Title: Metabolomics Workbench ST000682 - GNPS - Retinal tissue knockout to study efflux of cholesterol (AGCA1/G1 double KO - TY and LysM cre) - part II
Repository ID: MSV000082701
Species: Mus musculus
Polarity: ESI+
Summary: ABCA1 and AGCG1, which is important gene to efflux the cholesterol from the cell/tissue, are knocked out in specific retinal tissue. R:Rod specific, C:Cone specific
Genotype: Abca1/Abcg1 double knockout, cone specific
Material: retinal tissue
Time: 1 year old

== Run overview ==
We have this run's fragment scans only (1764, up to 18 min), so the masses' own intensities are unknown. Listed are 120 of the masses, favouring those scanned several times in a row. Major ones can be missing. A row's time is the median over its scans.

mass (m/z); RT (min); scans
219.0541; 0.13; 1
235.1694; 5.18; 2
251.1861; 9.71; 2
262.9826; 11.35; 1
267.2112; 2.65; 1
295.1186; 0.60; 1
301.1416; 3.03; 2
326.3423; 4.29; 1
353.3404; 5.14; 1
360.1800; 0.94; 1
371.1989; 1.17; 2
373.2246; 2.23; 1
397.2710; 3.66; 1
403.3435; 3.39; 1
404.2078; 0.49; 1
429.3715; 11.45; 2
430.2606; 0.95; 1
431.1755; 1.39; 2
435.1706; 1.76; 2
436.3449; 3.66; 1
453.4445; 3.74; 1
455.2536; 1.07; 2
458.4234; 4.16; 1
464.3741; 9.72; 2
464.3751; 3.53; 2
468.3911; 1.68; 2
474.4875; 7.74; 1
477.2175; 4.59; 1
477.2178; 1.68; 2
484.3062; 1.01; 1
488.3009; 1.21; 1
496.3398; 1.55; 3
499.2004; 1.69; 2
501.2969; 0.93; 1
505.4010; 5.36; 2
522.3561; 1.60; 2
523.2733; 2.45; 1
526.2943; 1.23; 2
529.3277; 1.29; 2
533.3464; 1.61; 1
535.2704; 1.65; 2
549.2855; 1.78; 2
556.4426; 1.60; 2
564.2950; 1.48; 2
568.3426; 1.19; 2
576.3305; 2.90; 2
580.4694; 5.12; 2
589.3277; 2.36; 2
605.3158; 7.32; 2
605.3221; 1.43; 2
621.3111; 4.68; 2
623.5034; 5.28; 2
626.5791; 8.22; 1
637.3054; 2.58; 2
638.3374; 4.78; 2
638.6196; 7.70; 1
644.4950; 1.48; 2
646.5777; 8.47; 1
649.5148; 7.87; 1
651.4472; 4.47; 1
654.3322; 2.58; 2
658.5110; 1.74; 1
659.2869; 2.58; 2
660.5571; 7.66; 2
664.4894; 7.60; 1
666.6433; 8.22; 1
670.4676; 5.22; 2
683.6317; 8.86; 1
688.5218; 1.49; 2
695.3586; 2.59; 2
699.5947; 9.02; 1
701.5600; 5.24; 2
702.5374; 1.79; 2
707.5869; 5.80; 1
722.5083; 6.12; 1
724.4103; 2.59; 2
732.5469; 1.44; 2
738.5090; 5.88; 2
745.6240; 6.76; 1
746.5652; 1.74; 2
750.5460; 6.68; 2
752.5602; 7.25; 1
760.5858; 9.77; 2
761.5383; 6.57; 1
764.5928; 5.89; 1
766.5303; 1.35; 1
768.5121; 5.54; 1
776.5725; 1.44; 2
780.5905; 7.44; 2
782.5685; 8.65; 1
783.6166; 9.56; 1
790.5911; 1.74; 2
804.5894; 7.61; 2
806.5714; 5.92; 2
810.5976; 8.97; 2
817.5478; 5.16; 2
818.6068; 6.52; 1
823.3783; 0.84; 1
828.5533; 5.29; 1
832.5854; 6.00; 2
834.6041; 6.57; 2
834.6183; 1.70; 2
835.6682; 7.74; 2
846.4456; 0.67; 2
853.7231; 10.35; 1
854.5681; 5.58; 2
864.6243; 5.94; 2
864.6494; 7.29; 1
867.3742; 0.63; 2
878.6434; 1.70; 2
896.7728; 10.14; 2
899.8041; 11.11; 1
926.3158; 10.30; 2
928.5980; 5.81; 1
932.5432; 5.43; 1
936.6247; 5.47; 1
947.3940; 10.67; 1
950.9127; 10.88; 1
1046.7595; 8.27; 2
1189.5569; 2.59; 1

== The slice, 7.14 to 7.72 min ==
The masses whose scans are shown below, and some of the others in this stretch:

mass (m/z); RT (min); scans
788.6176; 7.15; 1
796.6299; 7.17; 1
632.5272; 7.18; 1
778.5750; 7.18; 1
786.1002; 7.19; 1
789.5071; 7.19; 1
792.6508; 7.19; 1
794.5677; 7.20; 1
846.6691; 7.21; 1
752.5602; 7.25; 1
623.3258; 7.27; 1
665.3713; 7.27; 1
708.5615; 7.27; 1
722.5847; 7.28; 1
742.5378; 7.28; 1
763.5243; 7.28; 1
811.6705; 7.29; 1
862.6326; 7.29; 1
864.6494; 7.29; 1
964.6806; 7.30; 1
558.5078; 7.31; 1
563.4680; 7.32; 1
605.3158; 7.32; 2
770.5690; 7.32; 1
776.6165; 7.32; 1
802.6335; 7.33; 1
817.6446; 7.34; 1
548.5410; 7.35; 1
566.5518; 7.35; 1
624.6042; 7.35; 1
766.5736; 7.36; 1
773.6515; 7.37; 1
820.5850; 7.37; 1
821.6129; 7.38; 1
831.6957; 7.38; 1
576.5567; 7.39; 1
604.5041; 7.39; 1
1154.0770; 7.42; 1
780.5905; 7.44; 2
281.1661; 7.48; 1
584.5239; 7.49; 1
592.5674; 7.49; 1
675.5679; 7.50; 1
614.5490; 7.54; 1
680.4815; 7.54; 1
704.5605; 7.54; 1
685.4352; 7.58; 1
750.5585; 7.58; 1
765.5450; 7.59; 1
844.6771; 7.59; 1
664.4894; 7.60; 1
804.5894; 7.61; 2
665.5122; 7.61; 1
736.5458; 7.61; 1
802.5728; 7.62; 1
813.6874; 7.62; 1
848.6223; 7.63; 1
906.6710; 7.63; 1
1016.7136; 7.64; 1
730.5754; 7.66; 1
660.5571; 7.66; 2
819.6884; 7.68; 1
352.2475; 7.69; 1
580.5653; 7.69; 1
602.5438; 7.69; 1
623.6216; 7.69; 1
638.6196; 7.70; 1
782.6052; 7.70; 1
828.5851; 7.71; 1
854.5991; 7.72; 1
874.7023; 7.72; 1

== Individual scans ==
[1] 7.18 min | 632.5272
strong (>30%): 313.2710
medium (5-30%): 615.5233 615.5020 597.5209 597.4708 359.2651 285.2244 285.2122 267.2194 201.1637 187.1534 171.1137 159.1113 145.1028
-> Composition C39H70NO5+; not identified further.

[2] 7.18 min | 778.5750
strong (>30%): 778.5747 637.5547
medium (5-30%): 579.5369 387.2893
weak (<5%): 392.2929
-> Ion C45H81NO7P+, likely [M+H]+ of C45H80NO7P; structure open. Likely class: Glycerophospholipids.
Peak formulas, by exact mass: 778.5747: C45H81NO7P+ precursor; 637.5547: C43H73O3+; 387.2893: C25H39O3+

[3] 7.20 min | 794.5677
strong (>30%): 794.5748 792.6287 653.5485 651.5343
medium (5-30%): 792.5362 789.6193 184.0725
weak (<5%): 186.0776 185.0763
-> Ion formula probably C45H81NO8P+.

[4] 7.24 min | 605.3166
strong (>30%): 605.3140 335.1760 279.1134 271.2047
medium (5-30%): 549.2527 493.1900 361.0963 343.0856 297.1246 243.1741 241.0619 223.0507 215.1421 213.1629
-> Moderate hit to Bis (2,4-di-tert-butylphenyl) pentaerythritol diphosphite, CC(C)(C)c1ccc(OP2OCC3(CO2)COP(Oc2ccc(C(C)(C)C)cc2C(C)(C)C)OC3)c(C(C)(C)C)c1; C33H50O6P2 as [M+H]+. The formula is firmer than the structure.
Peak formulas, by exact mass: 605.3140: C33H51O6P2+ precursor; 271.2047: C19H27O+; 243.1741: C17H23O+; 215.1421: C15H19O+; 213.1629: C16H21+

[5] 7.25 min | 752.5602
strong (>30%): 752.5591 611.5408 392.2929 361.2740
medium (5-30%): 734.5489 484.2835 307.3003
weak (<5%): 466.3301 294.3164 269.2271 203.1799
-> Composition C43H79NO7P+; not identified further. Likely class: Glycerophospholipids.
Peak formulas, by exact mass: 752.5591: C43H79NO7P+ precursor; 734.5489: C43H77NO6P+; 611.5408: C41H71O3+; 484.2835: C25H43NO6P+; 466.3301: C23H49NO6P+; 361.2740: C23H37O3+; 307.3003: C21H39O+; 294.3164: C20H40N+; 269.2271: C20H29+; 203.1799: C15H23+

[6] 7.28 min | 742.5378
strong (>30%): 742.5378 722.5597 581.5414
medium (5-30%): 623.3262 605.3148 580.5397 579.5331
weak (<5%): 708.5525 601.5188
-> Likely the lipid PE 34:0 (C39H78NO8P, [M+Na]+).

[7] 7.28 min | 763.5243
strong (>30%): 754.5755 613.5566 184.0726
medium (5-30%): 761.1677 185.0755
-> Ion C39H76N2O10P+, likely [M+NH4]+ of C39H72NO10P; structure open. Likely class: Glycerophospholipids.
Peak formulas, by exact mass: 184.0726: C5H15NO4P+

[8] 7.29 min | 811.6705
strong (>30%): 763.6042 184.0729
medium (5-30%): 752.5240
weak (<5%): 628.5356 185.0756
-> Ion formula probably C47H92N2O6P+.

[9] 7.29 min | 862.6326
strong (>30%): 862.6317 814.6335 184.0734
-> Ion formula probably C50H89NO8P+.

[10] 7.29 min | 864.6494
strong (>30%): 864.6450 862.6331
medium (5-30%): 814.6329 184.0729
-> Ion formula probably C50H91NO8P+.

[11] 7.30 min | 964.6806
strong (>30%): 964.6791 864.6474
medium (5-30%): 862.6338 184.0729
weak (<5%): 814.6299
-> Ion C58H95NO8P+, likely [M+H]+ of C58H94NO8P; structure open. A better scan would help confirm this.
Peak formulas, by exact mass: 964.6791: C58H95NO8P+ precursor; 184.0729: C5H15NO4P+

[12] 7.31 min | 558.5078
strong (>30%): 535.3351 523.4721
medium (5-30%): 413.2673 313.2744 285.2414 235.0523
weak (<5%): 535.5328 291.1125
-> Composition C33H68NO5+; not identified further. Much of the strong signal is not assigned to this ion.

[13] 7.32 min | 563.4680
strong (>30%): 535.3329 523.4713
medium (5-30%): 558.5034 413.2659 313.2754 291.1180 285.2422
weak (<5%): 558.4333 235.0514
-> Composition C33H64NaO5+; not identified further. Another ion of the same compound would help confirm this. Much of the strong signal is not assigned to this ion.

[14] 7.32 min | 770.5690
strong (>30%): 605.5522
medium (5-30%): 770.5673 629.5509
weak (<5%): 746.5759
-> Ion formula probably C43H81NO8P+. Likely class: Glycerophospholipids.
Peak formulas, by exact mass: 770.5673: C43H81NO8P+ precursor; 629.5509: C41H73O4+; 605.5522: C39H73O4+

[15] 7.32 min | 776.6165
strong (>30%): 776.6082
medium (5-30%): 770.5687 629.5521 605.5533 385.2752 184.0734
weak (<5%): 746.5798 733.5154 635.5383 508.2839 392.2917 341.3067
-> Level 3: PC 35:0 | C43H86NO8P | [M+H]+.
Peak formulas, by exact mass: 776.6082: C43H87NO8P+ precursor; 635.5383: C36H76O6P+; 629.5521: C41H73O4+; 392.2917: C20H43NO4P+; 385.2752: C25H37O3+; 341.3067: C21H41O3+; 184.0734: C5H15NO4P+

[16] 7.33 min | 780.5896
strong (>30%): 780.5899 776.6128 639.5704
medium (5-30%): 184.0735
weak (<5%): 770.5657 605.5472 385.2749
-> Composition C45H83NO7P+; not identified further. Likely class: Glycerophospholipids.
Peak formulas, by exact mass: 780.5899: C45H83NO7P+ precursor; 639.5704: C43H75O3+; 385.2749: C25H37O3+; 184.0735: C5H15NO4P+

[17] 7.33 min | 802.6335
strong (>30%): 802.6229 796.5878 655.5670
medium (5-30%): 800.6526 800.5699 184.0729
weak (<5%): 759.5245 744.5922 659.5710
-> Ion formula probably C45H89NO8P+.
Peak formulas, by exact mass: 802.6229: C45H89NO8P+ precursor; 744.5922: C42H83NO7P+; 655.5670: C43H75O4+; 184.0729: C5H15NO4P+

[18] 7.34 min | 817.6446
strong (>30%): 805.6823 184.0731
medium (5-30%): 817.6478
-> Ion formula probably C45H90N2O8P+. Much of the strong signal is not assigned to this ion.

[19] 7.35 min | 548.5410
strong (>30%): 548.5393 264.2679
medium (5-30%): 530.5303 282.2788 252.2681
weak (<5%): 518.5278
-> Composition C36H70NO2+; not identified further. Likely class: Sphingolipids.
Peak formulas, by exact mass: 548.5393: C36H70NO2+ precursor; 530.5303: C36H68NO+; 518.5278: C35H68NO+; 282.2788: C18H36NO+; 264.2679: C18H34N+; 252.2681: C17H34N+

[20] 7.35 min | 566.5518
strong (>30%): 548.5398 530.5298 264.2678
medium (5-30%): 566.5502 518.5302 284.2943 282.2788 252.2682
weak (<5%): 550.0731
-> The fragments point to ceramide: Cer 18:1;O2/18:0, C36H71NO3, [M+H]+. Double-bond positions are not determined.
Peak formulas, by exact mass: 566.5502: C36H72NO3+ precursor; 548.5398: C36H70NO2+; 530.5298: C36H68NO+; 518.5302: C35H68NO+; 284.2943: C18H38NO+; 282.2788: C18H36NO+; 264.2678: C18H34N+; 252.2682: C17H34N+

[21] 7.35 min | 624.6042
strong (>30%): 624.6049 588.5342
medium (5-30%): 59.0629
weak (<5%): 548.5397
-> Reads as inorganic or metal-containing ion.

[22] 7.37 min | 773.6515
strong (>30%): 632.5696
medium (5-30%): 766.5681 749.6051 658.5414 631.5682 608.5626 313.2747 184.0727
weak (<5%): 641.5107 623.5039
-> Ion formula probably C44H90N2O6P+. A better scan would help confirm this.

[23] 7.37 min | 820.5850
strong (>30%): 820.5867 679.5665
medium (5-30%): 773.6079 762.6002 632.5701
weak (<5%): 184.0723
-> Comes out with scan 15, and together they fit one molecule, C43H86NO8P, as [M+H]+ there and [M+2Na-H]+ here. Going by this scan only: PE 42:6, C47H82NO8P, [M+H]+; phosphatidylethanolamine by its class-specific fragments. Only the total of carbons and double bonds is known.
Peak formulas, by exact mass: 820.5867: C47H83NO8P+ precursor; 679.5665: C45H75O4+

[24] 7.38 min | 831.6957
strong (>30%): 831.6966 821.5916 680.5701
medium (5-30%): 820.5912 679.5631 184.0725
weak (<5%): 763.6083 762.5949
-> Ion formula probably C47H96N2O7P+.

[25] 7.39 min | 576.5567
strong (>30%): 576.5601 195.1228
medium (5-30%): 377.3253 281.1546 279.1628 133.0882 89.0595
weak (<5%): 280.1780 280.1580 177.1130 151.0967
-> Ion C34H74NO5+, likely [M+NH4]+ of C34H70O5; structure open.
Structure candidates for C34H70O5 [M+NH4]+, most likely first: CCCCCCCCCCCCCCCCCCCCCCCCCCOCCOCCOCCOCCO (in silico) 17%; CCCCCCCCCCCCCOCCOCCOCCOCCOCCCCCCCCCCCCC 7%; other 76%
Peak formulas, by exact mass: 576.5601: C34H74NO5+ precursor; 377.3253: C21H45O5+; 195.1228: C8H19O5+; 151.0967: C6H15O4+

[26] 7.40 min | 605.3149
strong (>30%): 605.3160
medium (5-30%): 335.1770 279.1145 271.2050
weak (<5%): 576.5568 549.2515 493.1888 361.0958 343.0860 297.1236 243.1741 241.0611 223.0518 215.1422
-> Bis (2,4-di-tert-butylphenyl) pentaerythritol diphosphite, C33H50O6P2, [M+H]+, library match (level 2). SMILES CC(C)(C)c1ccc(OP2OCC3(CO2)COP(Oc2ccc(C(C)(C)C)cc2C(C)(C)C)OC3)c(C(C)(C)C)c1 No standard was run, so an isomer is possible.
Peak formulas, by exact mass: 605.3160: C33H51O6P2+ precursor; 335.1770: C19H28O3P+; 279.1145: C15H20O3P+; 271.2050: C19H27O+; 243.1741: C17H23O+; 223.0518: C11H12O3P+; 215.1422: C15H19O+

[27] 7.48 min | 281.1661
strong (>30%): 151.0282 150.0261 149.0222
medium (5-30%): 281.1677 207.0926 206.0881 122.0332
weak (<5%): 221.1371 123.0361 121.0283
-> Ion formula probably C16H23O4+. What was isolated is the M+2 isotope of that ion.

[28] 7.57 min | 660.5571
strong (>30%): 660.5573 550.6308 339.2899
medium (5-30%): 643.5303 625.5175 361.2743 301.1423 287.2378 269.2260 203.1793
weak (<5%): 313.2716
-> [M+NH4]+ of DG 18:1_20:4, C41H70O5 (rule-based lipid annotation). Double-bond positions are not determined.
Peak formulas, by exact mass: 660.5573: C41H74NO5+ precursor; 643.5303: C41H71O5+; 625.5175: C41H69O4+; 361.2743: C23H37O3+; 339.2899: C21H39O3+; 301.1423: C18H21O4+; 287.2378: C20H31O+; 269.2260: C20H29+; 203.1793: C15H23+

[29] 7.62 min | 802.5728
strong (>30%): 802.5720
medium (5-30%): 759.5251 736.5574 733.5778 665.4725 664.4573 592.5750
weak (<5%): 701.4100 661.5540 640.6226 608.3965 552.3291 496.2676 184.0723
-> Composition C45H82NNaO7P+; not identified further. Another ion of the same compound would help confirm this.
Peak formulas, by exact mass: 802.5720: C45H82NNaO7P+ precursor; 759.5251: C43H77NaO7P+; 736.5574: C41H80NNaO6P+

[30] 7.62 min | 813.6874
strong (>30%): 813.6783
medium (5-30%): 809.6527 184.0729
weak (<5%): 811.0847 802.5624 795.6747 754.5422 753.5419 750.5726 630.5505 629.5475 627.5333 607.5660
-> Ion C47H94N2O6P+, likely [M+H]+ of C47H93N2O6P; structure open.
Peak formulas, by exact mass: 813.6783: C47H94N2O6P+ precursor; 795.6747: C47H92N2O5P+; 184.0729: C5H15NO4P+

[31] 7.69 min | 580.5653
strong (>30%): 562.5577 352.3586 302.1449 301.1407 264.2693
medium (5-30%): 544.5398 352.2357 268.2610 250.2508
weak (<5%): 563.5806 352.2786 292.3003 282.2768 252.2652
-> Cer 37:1;O2, C37H73NO3, [M+H]+; ceramide by its class-specific fragments. Sum composition; the individual chains are not resolved.
Peak formulas, by exact mass: 562.5577: C37H72NO2+; 352.3586: C23H46NO+; 292.3003: C20H38N+; 264.2693: C18H34N+

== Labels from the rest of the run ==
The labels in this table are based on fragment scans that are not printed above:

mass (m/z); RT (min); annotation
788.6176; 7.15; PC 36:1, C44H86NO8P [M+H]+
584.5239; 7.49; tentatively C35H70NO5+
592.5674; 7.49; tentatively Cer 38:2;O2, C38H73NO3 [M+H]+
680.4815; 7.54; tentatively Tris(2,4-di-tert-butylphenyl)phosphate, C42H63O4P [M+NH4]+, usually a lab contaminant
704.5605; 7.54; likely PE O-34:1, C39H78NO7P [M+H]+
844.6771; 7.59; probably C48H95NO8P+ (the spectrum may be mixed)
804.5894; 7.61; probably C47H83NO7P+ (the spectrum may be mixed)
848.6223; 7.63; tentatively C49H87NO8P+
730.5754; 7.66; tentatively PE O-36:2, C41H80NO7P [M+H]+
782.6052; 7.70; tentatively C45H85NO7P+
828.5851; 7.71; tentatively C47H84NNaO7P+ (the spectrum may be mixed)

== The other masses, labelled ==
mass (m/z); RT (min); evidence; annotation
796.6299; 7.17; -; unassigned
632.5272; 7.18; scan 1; probably C39H70NO5+
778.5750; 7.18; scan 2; probably C45H80NO7P [M+H]+
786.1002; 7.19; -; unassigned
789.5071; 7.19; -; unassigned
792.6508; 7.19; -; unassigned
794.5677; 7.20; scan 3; tentatively C45H81NO8P+
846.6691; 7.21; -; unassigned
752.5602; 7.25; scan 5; C43H79NO7P+
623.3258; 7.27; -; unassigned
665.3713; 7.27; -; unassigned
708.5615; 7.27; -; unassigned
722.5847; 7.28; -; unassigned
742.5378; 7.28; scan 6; likely PE 34:0, C39H78NO8P [M+Na]+
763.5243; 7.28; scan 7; probably C39H72NO10P [M+NH4]+
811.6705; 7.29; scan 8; tentatively C47H92N2O6P+
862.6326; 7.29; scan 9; tentatively C50H89NO8P+
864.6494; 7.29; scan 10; tentatively C50H91NO8P+
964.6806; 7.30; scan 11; probably C58H94NO8P [M+H]+
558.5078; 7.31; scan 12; probably C33H68NO5+ (the spectrum may be mixed)
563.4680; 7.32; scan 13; probably C33H64NaO5+ (the spectrum may be mixed)
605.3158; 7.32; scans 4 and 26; putatively Bis (2,4-di-tert-butylphenyl) pentaerythritol diphosphite, C33H50O6P2 [M+H]+, usually a lab contaminant
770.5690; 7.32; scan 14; tentatively C43H81NO8P+
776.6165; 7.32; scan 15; PC 35:0, C43H86NO8P [M+H]+
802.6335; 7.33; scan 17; tentatively C45H89NO8P+
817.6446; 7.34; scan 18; tentatively C45H90N2O8P+ (the spectrum may be mixed)
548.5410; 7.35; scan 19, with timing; probably [M+H-H2O]+ of the molecule that gives 566.5518 (Cer 18:1;O2/18:0)
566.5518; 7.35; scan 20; Cer 18:1;O2/18:0, C36H71NO3 [M+H]+
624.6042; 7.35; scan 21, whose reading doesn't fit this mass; unassigned
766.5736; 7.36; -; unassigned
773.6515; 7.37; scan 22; tentatively C44H90N2O6P+
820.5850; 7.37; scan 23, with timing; PE 42:6, C47H82NO8P [M+H]+, though it may just be [M+2Na-H]+ of the molecule that gives 776.6165 (PC 35:0)
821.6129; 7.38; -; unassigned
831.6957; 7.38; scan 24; tentatively C47H96N2O7P+
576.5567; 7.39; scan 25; probably C34H70O5 [M+NH4]+
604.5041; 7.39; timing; probably [M+K]+ of the molecule that gives 566.5518 (Cer 18:1;O2/18:0)
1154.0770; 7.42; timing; probably [2M+Na]+ of the molecule that gives 566.5518 (Cer 18:1;O2/18:0)
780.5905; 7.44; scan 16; C45H83NO7P+
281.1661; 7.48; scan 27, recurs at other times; perhaps an isotope peak of C16H23O4+ (perhaps background, or a peak's tail)
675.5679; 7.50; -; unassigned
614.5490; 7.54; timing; probably [M+Na]+ of the molecule that gives 592.5674 (tentatively Cer 38:2;O2)
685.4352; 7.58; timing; probably [M+Na]+ of the molecule that gives 680.4815 (tentatively Tris(2,4-di-tert-butylphenyl)phosphate), usually a lab contaminant
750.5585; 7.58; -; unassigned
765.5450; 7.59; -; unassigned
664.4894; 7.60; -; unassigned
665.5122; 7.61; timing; probably [M+Na]+ of the molecule that gives 660.5571 (DG 18:1_20:4)
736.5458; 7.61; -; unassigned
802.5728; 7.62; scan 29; probably C45H82NNaO7P+
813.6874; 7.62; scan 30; probably C47H93N2O6P [M+H]+
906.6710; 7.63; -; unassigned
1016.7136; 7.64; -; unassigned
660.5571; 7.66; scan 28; DG 18:1_20:4, C41H70O5 [M+NH4]+
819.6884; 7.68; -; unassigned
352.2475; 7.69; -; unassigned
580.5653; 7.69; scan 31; Cer 37:1;O2, C37H73NO3 [M+H]+
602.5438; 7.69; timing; probably [M+Na]+ of the molecule that gives 580.5653 (Cer 37:1;O2)
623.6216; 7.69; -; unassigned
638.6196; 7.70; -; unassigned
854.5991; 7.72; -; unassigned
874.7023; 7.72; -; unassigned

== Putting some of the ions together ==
- At 7.35 min, 4 masses probably come from one molecule, Cer 18:1;O2/18:0 (C36H71NO3): 566.5518 [M+H]+, 604.5041 [M+K]+, 548.5410 [M+H-H2O]+ and 1154.0770 [2M+Na]+.
- At 7.49 min, 2 masses probably come from one molecule, tentatively Cer 38:2;O2 (C38H73NO3): 592.5674 [M+H]+ and 614.5490 [M+Na]+.
- At 7.54 min, 2 masses probably come from one molecule, tentatively Tris(2,4-di-tert-butylphenyl)phosphate (C42H63O4P), usually a lab contaminant: 680.4815 [M+NH4]+ and 685.4352 [M+Na]+.
- At 7.66 min, 2 masses probably come from one molecule, DG 18:1_20:4 (C41H70O5): 660.5571 [M+NH4]+ and 665.5122 [M+Na]+.
- At 7.69 min, 2 masses probably come from one molecule, Cer 37:1;O2 (C37H73NO3): 580.5653 [M+H]+ and 602.5438 [M+Na]+.